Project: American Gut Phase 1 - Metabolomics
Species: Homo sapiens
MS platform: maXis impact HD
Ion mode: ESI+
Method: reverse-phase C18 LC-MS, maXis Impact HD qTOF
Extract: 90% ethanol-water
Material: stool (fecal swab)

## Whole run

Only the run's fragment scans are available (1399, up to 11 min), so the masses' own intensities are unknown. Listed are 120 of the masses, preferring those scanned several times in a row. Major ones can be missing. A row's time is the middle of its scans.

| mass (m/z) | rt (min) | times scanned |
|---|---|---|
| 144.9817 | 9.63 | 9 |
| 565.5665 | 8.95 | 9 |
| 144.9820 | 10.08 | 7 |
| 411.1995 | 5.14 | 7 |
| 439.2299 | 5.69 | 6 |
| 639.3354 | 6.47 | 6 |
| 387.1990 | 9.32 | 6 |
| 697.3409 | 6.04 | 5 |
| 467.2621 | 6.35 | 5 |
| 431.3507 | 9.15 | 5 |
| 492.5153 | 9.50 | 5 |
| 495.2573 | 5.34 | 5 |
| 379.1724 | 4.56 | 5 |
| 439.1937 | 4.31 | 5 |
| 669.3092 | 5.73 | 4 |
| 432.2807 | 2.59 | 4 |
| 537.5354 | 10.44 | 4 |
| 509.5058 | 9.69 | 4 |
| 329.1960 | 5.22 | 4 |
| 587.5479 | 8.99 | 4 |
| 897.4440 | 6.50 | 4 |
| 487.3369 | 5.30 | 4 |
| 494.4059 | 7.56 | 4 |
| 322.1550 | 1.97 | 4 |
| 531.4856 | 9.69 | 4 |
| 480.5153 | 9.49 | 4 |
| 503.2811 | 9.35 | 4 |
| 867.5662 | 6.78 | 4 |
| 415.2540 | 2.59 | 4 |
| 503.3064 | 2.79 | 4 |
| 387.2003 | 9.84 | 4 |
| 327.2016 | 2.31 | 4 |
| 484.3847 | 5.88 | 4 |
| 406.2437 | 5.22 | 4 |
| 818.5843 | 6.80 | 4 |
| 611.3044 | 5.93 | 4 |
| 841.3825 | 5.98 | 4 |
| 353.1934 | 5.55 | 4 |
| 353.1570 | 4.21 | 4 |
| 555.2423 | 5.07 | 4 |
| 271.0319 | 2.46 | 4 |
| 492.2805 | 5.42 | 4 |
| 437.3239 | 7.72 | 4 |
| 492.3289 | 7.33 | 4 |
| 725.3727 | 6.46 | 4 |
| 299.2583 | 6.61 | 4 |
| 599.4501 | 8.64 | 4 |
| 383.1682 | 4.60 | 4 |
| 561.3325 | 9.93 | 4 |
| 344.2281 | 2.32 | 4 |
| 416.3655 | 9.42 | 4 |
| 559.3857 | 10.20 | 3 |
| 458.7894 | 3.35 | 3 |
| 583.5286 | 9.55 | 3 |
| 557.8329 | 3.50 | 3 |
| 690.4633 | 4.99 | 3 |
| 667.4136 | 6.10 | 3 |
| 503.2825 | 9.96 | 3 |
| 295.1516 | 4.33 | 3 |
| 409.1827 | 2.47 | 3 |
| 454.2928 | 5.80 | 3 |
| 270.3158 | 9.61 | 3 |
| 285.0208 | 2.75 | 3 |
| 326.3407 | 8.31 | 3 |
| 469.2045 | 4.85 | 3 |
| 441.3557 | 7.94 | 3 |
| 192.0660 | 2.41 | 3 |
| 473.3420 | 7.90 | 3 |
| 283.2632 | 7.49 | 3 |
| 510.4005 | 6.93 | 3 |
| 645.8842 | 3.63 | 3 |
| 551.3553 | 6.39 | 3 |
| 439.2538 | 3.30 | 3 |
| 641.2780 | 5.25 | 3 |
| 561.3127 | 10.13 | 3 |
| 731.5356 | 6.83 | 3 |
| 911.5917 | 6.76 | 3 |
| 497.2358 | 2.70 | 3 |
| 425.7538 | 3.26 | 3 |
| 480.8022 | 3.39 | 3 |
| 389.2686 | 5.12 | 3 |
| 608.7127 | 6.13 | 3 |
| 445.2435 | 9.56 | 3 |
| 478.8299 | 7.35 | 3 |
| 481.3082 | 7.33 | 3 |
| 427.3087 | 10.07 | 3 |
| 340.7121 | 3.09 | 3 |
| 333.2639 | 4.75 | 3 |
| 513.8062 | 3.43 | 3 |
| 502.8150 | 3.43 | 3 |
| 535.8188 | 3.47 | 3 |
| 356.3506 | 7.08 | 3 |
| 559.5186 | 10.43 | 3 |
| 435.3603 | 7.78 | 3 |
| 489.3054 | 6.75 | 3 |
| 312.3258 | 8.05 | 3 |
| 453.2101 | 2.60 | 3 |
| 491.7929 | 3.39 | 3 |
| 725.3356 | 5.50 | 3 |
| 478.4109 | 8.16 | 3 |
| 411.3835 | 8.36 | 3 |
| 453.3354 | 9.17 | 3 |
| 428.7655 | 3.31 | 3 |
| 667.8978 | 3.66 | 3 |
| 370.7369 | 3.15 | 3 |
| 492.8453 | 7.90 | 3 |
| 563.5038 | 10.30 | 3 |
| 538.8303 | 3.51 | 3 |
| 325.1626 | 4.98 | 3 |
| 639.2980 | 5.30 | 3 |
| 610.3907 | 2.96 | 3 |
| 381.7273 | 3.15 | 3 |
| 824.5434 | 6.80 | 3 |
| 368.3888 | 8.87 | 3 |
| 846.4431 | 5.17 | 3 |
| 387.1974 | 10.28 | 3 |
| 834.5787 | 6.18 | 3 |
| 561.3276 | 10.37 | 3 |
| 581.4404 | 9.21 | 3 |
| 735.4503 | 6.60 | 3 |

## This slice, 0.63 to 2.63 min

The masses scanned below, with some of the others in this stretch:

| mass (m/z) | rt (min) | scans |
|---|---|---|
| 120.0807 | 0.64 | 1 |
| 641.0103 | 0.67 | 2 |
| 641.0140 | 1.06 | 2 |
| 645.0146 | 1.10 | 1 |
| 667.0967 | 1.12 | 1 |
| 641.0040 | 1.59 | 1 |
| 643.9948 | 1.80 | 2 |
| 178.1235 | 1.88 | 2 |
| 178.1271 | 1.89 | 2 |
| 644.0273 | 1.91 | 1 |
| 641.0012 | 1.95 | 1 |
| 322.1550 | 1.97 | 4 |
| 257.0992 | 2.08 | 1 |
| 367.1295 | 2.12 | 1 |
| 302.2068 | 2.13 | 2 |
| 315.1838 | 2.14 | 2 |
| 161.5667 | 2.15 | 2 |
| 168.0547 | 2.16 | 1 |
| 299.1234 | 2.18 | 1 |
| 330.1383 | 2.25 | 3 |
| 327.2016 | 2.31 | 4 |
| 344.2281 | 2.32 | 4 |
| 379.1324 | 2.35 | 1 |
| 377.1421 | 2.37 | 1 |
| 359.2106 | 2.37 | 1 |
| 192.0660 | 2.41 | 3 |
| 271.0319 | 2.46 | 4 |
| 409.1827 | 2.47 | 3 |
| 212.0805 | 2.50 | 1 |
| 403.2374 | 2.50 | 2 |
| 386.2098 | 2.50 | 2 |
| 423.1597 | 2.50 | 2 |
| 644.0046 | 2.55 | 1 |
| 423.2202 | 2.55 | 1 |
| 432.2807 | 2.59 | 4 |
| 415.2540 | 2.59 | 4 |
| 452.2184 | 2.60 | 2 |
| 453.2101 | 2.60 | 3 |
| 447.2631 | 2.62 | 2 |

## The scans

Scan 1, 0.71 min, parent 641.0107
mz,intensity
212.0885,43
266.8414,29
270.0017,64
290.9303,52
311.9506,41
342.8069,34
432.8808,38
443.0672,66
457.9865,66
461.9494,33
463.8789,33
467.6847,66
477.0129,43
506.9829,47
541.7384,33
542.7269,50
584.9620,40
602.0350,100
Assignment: Likely inorganic or metal-containing ion. Confidence 0.65.

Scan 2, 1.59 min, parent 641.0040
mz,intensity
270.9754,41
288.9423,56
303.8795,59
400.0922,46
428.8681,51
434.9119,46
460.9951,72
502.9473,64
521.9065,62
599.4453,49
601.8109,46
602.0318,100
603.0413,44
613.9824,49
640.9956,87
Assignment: Likely inorganic or metal-containing ion. Confidence 0.65.

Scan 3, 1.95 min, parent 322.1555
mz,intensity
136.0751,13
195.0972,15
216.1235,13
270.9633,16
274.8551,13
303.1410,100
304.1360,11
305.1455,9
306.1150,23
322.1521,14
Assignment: Ion formula probably C19H20N3O2+. This scan alone may not settle the call.

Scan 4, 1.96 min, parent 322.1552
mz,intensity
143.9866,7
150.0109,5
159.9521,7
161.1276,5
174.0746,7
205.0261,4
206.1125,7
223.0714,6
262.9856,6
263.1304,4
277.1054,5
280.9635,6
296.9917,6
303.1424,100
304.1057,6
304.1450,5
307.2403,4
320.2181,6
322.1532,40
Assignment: Ion formula probably C19H20N3O2+. This scan alone may not settle the call.

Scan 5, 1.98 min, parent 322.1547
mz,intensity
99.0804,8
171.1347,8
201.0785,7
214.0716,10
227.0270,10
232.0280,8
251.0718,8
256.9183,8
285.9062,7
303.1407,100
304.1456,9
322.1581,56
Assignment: Ion formula probably C19H20N3O2+. This scan alone may not settle the call.

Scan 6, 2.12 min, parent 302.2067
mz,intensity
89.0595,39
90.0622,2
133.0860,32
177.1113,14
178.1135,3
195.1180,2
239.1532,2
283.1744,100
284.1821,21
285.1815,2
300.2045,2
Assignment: Likely magnesium adduct ion: MgC16H31O2Na+. Confidence 0.53.

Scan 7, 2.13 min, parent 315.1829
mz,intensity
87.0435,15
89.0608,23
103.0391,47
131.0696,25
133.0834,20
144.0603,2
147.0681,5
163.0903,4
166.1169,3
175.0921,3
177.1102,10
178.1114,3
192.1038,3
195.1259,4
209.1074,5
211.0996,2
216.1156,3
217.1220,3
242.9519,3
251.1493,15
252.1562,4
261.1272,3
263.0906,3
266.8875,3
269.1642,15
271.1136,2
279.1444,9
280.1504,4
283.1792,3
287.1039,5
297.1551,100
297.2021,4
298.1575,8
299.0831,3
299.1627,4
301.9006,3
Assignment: Likely magnesium adduct ion: MgC15H31O3S+. Confidence 0.50.

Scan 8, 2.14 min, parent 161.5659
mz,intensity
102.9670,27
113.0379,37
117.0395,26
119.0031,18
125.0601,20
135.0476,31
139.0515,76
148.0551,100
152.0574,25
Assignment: Not annotated.

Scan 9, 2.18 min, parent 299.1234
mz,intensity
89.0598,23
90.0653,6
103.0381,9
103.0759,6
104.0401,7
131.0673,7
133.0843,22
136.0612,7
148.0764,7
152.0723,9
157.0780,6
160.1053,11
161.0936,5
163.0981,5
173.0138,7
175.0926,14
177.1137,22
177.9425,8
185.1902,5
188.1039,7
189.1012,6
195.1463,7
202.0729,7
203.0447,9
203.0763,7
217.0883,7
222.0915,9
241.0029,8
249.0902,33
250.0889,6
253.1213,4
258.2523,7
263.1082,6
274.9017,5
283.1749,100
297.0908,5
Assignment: Small ions: 103.0759 C5H11O2+, 103.0381 C4H7O3+, 89.0598 C4H9O2+. Often a marker: 89.0598 (polyethylene glycol unit); isomers are possible.

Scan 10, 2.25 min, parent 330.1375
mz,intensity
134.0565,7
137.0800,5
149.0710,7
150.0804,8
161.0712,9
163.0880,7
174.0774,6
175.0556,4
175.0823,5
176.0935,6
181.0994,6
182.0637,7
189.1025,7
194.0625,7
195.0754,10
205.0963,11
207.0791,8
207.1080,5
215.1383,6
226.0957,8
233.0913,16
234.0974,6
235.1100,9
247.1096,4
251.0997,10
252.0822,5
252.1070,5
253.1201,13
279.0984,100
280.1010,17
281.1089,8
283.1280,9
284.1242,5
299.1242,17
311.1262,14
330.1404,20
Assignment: Likely calcium adduct ion: CaC9H28N3O5S+. Confidence 0.58.

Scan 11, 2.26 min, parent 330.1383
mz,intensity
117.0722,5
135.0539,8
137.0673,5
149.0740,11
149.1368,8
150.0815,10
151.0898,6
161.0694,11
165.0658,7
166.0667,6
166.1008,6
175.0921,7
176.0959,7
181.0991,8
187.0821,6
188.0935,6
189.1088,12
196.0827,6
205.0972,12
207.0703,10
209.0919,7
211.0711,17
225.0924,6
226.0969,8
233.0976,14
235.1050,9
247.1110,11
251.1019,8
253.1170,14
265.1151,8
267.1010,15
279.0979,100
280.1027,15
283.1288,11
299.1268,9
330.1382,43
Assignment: Likely calcium adduct ion: CaC9H28N3O5S+. Confidence 0.58.

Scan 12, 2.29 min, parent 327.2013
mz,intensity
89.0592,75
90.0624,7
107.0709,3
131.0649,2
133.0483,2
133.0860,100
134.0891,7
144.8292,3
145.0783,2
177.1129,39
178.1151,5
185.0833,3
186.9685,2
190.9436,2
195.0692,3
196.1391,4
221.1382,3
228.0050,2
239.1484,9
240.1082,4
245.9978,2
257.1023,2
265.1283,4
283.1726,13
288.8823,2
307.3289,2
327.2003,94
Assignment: Best structure, with high confidence: heptaethylene glycol, OCCOCCOCCOCCOCCOCCOCCO (C14H30O8, [M+H]+). This scan alone may not settle the call. Confidence 0.92.
Candidates for C14H30O8 [M+H]+, with the chance of each: 0.92 heptaethylene glycol, OCCOCCOCCOCCOCCOCCOCCO; 0.08 other
Peak assignments: m/z 89.0592 C4H9O2+ from *CCOCCO; m/z 133.0860 C6H13O3+ from *CCOCCOCCO; m/z 239.1484 C10H23O6+ from *OCCOCCOCCOCCOCCO; m/z 327.2003 C14H31O8+ precursor

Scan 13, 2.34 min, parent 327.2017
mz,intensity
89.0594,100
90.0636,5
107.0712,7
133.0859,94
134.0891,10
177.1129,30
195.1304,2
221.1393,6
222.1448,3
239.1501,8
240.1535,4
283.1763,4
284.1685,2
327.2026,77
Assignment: Best structure, with high confidence: heptaethylene glycol, OCCOCCOCCOCCOCCOCCOCCO (C14H30O8, [M+H]+). This scan alone may not settle the call. Confidence 0.92.
Candidates for C14H30O8 [M+H]+, with the chance of each: 0.92 heptaethylene glycol, OCCOCCOCCOCCOCCOCCOCCO; 0.08 other
Peak assignments: m/z 89.0594 C4H9O2+ from *CCOCCO; m/z 133.0859 C6H13O3+ from *CCOCCOCCO; m/z 221.1393 C10H21O5+ from *CCOCCOCCOCCOCCO; m/z 283.1763 C12H27O7+; m/z 327.2026 C14H31O8+ precursor

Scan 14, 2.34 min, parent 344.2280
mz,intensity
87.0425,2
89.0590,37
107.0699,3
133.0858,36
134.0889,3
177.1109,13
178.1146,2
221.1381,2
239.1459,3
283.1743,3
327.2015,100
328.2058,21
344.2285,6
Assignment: Comes out with scan 12, and the two masses fit one molecule, C14H30O8, as [M+H]+ there and [M+NH4]+ here. Best structure, with high confidence: heptaethylene glycol, OCCOCCOCCOCCOCCOCCOCCO (C14H30O8, [M+NH4]+). Confidence 0.97. Likely class: Organooxygen compounds.
Candidates for C14H30O8 [M+NH4]+, with the chance of each: 0.97 heptaethylene glycol, OCCOCCOCCOCCOCCOCCOCCO; 0.03 other
Peak assignments: m/z 89.0590 C4H9O2+ from *CCOCCO; m/z 133.0858 C6H13O3+ from *CCOCCOCCO; m/z 177.1109 C8H17O4+ from *CCOCCOCCOCCO; m/z 327.2015 C14H31O8+; m/z 344.2285 C14H34NO8+ precursor

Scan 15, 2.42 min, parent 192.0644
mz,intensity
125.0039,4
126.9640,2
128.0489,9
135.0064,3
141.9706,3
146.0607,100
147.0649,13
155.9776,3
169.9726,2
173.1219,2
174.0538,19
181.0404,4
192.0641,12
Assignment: [M+H]+ of C10H9NO3; best candidate, uncertain: (2-oxo-2,3-dihydro-1H-indol-3-yl)acetic acid, O=C(O)CC1C(O)=Nc2ccccc21. This scan alone may not settle the call. Confidence 0.51.
Candidates for C10H9NO3 [M+H]+, with the chance of each: 0.51 (2-oxo-2,3-dihydro-1H-indol-3-yl)acetic acid, O=C(O)CC1C(O)=Nc2ccccc21; 0.04 5-hydroxyindole-3-acetic acid, O=C(O)Cc1c[nH]c2ccc(O)cc12; 0.45 other
Peak assignments: m/z 128.0489 C9H6N+; m/z 146.0607 C9H8NO+; m/z 174.0538 C10H8NO2+; m/z 192.0641 C10H10NO3+ precursor

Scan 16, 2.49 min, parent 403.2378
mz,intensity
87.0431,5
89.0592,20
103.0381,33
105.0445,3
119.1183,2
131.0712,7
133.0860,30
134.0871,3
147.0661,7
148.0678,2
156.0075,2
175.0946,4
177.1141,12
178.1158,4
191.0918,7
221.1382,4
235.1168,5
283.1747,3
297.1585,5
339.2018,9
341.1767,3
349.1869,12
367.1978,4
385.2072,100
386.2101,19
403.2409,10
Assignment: Likely magnesium adduct ion: MgC14H36N4O6Na+. Confidence 0.73.

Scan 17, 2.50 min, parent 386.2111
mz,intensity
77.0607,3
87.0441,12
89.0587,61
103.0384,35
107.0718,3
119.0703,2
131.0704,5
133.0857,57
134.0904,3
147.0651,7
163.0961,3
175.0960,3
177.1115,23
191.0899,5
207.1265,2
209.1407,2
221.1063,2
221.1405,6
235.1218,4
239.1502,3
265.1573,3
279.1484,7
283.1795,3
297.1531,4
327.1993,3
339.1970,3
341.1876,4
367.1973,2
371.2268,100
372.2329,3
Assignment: Likely magnesium adduct ion: MgC13H34N2O9+. Confidence 0.74.

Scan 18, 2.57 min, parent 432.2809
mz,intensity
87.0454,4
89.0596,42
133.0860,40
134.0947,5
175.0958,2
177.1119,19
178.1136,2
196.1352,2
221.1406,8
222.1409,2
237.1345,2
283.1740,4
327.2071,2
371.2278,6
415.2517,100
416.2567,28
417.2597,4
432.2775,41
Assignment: [M+NH4]+ of C18H38O10, probably Nonaethylene glycol, OCCOCCOCCOCCOCCOCCOCCOCCOCCO. Confidence 0.85. Likely class: Organooxygen compounds.
Candidates for C18H38O10 [M+NH4]+, with the chance of each: 0.85 Nonaethylene glycol, OCCOCCOCCOCCOCCOCCOCCOCCOCCO; 0.15 other
Peak assignments: m/z 89.0596 C4H9O2+ from *CCOCCO; m/z 133.0860 C6H13O3+ from *CCOCCOCCO; m/z 177.1119 C8H17O4+ from *CCOCCOCCOCCO; m/z 371.2278 C16H35O9+ from *OCCOCCOCCOCCOCCOCCOCCOCCO; m/z 415.2517 C18H39O10+; m/z 432.2775 C18H42NO10+ precursor

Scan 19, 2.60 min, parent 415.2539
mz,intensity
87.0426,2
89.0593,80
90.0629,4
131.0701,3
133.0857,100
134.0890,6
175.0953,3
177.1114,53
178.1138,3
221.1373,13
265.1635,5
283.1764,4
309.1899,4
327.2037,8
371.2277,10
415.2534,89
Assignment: Comes out with scan 18, and together they fit one molecule, C18H38O10, as [M+NH4]+ there and [M+H]+ here. [M+H]+, C18H38O10, OCCOCCOCCOCCOCCOCCOCCOCCOCCO, Nonaethylene glycol [level 2].
Peak assignments: m/z 89.0593 C4H9O2+ from *CCOCCO; m/z 131.0701 C6H11O3+; m/z 133.0857 C6H13O3+ from *CCOCCOCCO; m/z 175.0953 C8H15O4+; m/z 177.1114 C8H17O4+ from *CCOCCOCCOCCO; m/z 221.1373 C10H21O5+ from *CCOCCOCCOCCOCCO; m/z 265.1635 C12H25O6+ from *CCOCCOCCOCCOCCOCCO; m/z 309.1899 C14H29O7+ from *CCOCCOCCOCCOCCOCCOCCO; m/z 371.2277 C16H35O9+; m/z 415.2534 C18H39O10+ precursor

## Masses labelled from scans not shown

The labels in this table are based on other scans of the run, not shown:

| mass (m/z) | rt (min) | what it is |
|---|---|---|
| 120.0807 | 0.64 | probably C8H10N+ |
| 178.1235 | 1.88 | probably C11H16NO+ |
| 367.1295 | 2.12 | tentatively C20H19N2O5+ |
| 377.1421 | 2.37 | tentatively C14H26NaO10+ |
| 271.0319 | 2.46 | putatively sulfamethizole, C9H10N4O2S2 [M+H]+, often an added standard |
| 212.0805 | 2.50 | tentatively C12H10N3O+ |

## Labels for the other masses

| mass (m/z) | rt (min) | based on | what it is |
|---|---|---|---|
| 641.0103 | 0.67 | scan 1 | probably an inorganic or metal-containing ion |
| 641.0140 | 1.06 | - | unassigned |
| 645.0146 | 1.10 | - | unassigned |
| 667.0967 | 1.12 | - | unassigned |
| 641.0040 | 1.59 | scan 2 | probably an inorganic or metal-containing ion |
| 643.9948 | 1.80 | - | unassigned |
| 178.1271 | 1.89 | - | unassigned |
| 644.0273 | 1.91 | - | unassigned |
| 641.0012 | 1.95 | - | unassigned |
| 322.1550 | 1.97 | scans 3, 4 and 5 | tentatively C19H20N3O2+ |
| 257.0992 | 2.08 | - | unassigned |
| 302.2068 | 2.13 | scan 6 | probably a magnesium adduct ion |
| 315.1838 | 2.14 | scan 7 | probably a magnesium adduct ion, in a PEG-type series, so probably a contaminant |
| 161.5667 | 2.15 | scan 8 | unassigned |
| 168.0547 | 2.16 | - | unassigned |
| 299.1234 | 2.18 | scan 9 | unassigned |
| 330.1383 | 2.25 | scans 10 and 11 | probably a calcium adduct ion |
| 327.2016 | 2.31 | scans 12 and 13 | likely heptaethylene glycol, C14H30O8 [M+H]+, usually a lab contaminant |
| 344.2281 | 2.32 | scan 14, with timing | probably [M+NH4]+ of the molecule that gives 327.2016 (likely heptaethylene glycol), usually a lab contaminant |
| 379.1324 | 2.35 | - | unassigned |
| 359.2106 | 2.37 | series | likely an ethoxylated polymer, in a series 44.026 Da apart in neutral mass |
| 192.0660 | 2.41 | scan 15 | tentatively (2-oxo-2,3-dihydro-1H-indol-3-yl)acetic acid, C10H9NO3 [M+H]+ |
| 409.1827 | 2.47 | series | likely an ethoxylated polymer, in a series 44.026 Da apart in neutral mass |
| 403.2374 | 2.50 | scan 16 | probably a magnesium adduct ion, in a PEG-type series, so probably a contaminant |
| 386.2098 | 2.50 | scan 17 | probably a magnesium adduct ion |
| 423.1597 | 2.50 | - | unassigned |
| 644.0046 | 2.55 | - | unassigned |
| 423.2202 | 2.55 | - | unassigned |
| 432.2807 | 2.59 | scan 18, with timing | probably [M+NH4]+ of the molecule that gives 415.2540 (putatively Nonaethylene glycol), usually a lab contaminant |
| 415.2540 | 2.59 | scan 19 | putatively Nonaethylene glycol, C18H38O10 [M+H]+, usually a lab contaminant |
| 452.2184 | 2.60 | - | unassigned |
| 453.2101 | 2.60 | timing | probably [M+K]+ of the molecule that gives 415.2540 (putatively Nonaethylene glycol), usually a lab contaminant |
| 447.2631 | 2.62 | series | likely an ethoxylated polymer, in a series 44.026 Da apart in neutral mass |

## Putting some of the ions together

- At 2.31 min, 2 masses probably come from one molecule, likely heptaethylene glycol (C14H30O8), usually a lab contaminant: 327.2016 [M+H]+ and 344.2281 [M+NH4]+.
- At 2.59 min, 3 masses probably come from one molecule, putatively Nonaethylene glycol (C18H38O10), usually a lab contaminant: 415.2540 [M+H]+, 432.2807 [M+NH4]+ and 453.2101 [M+K]+.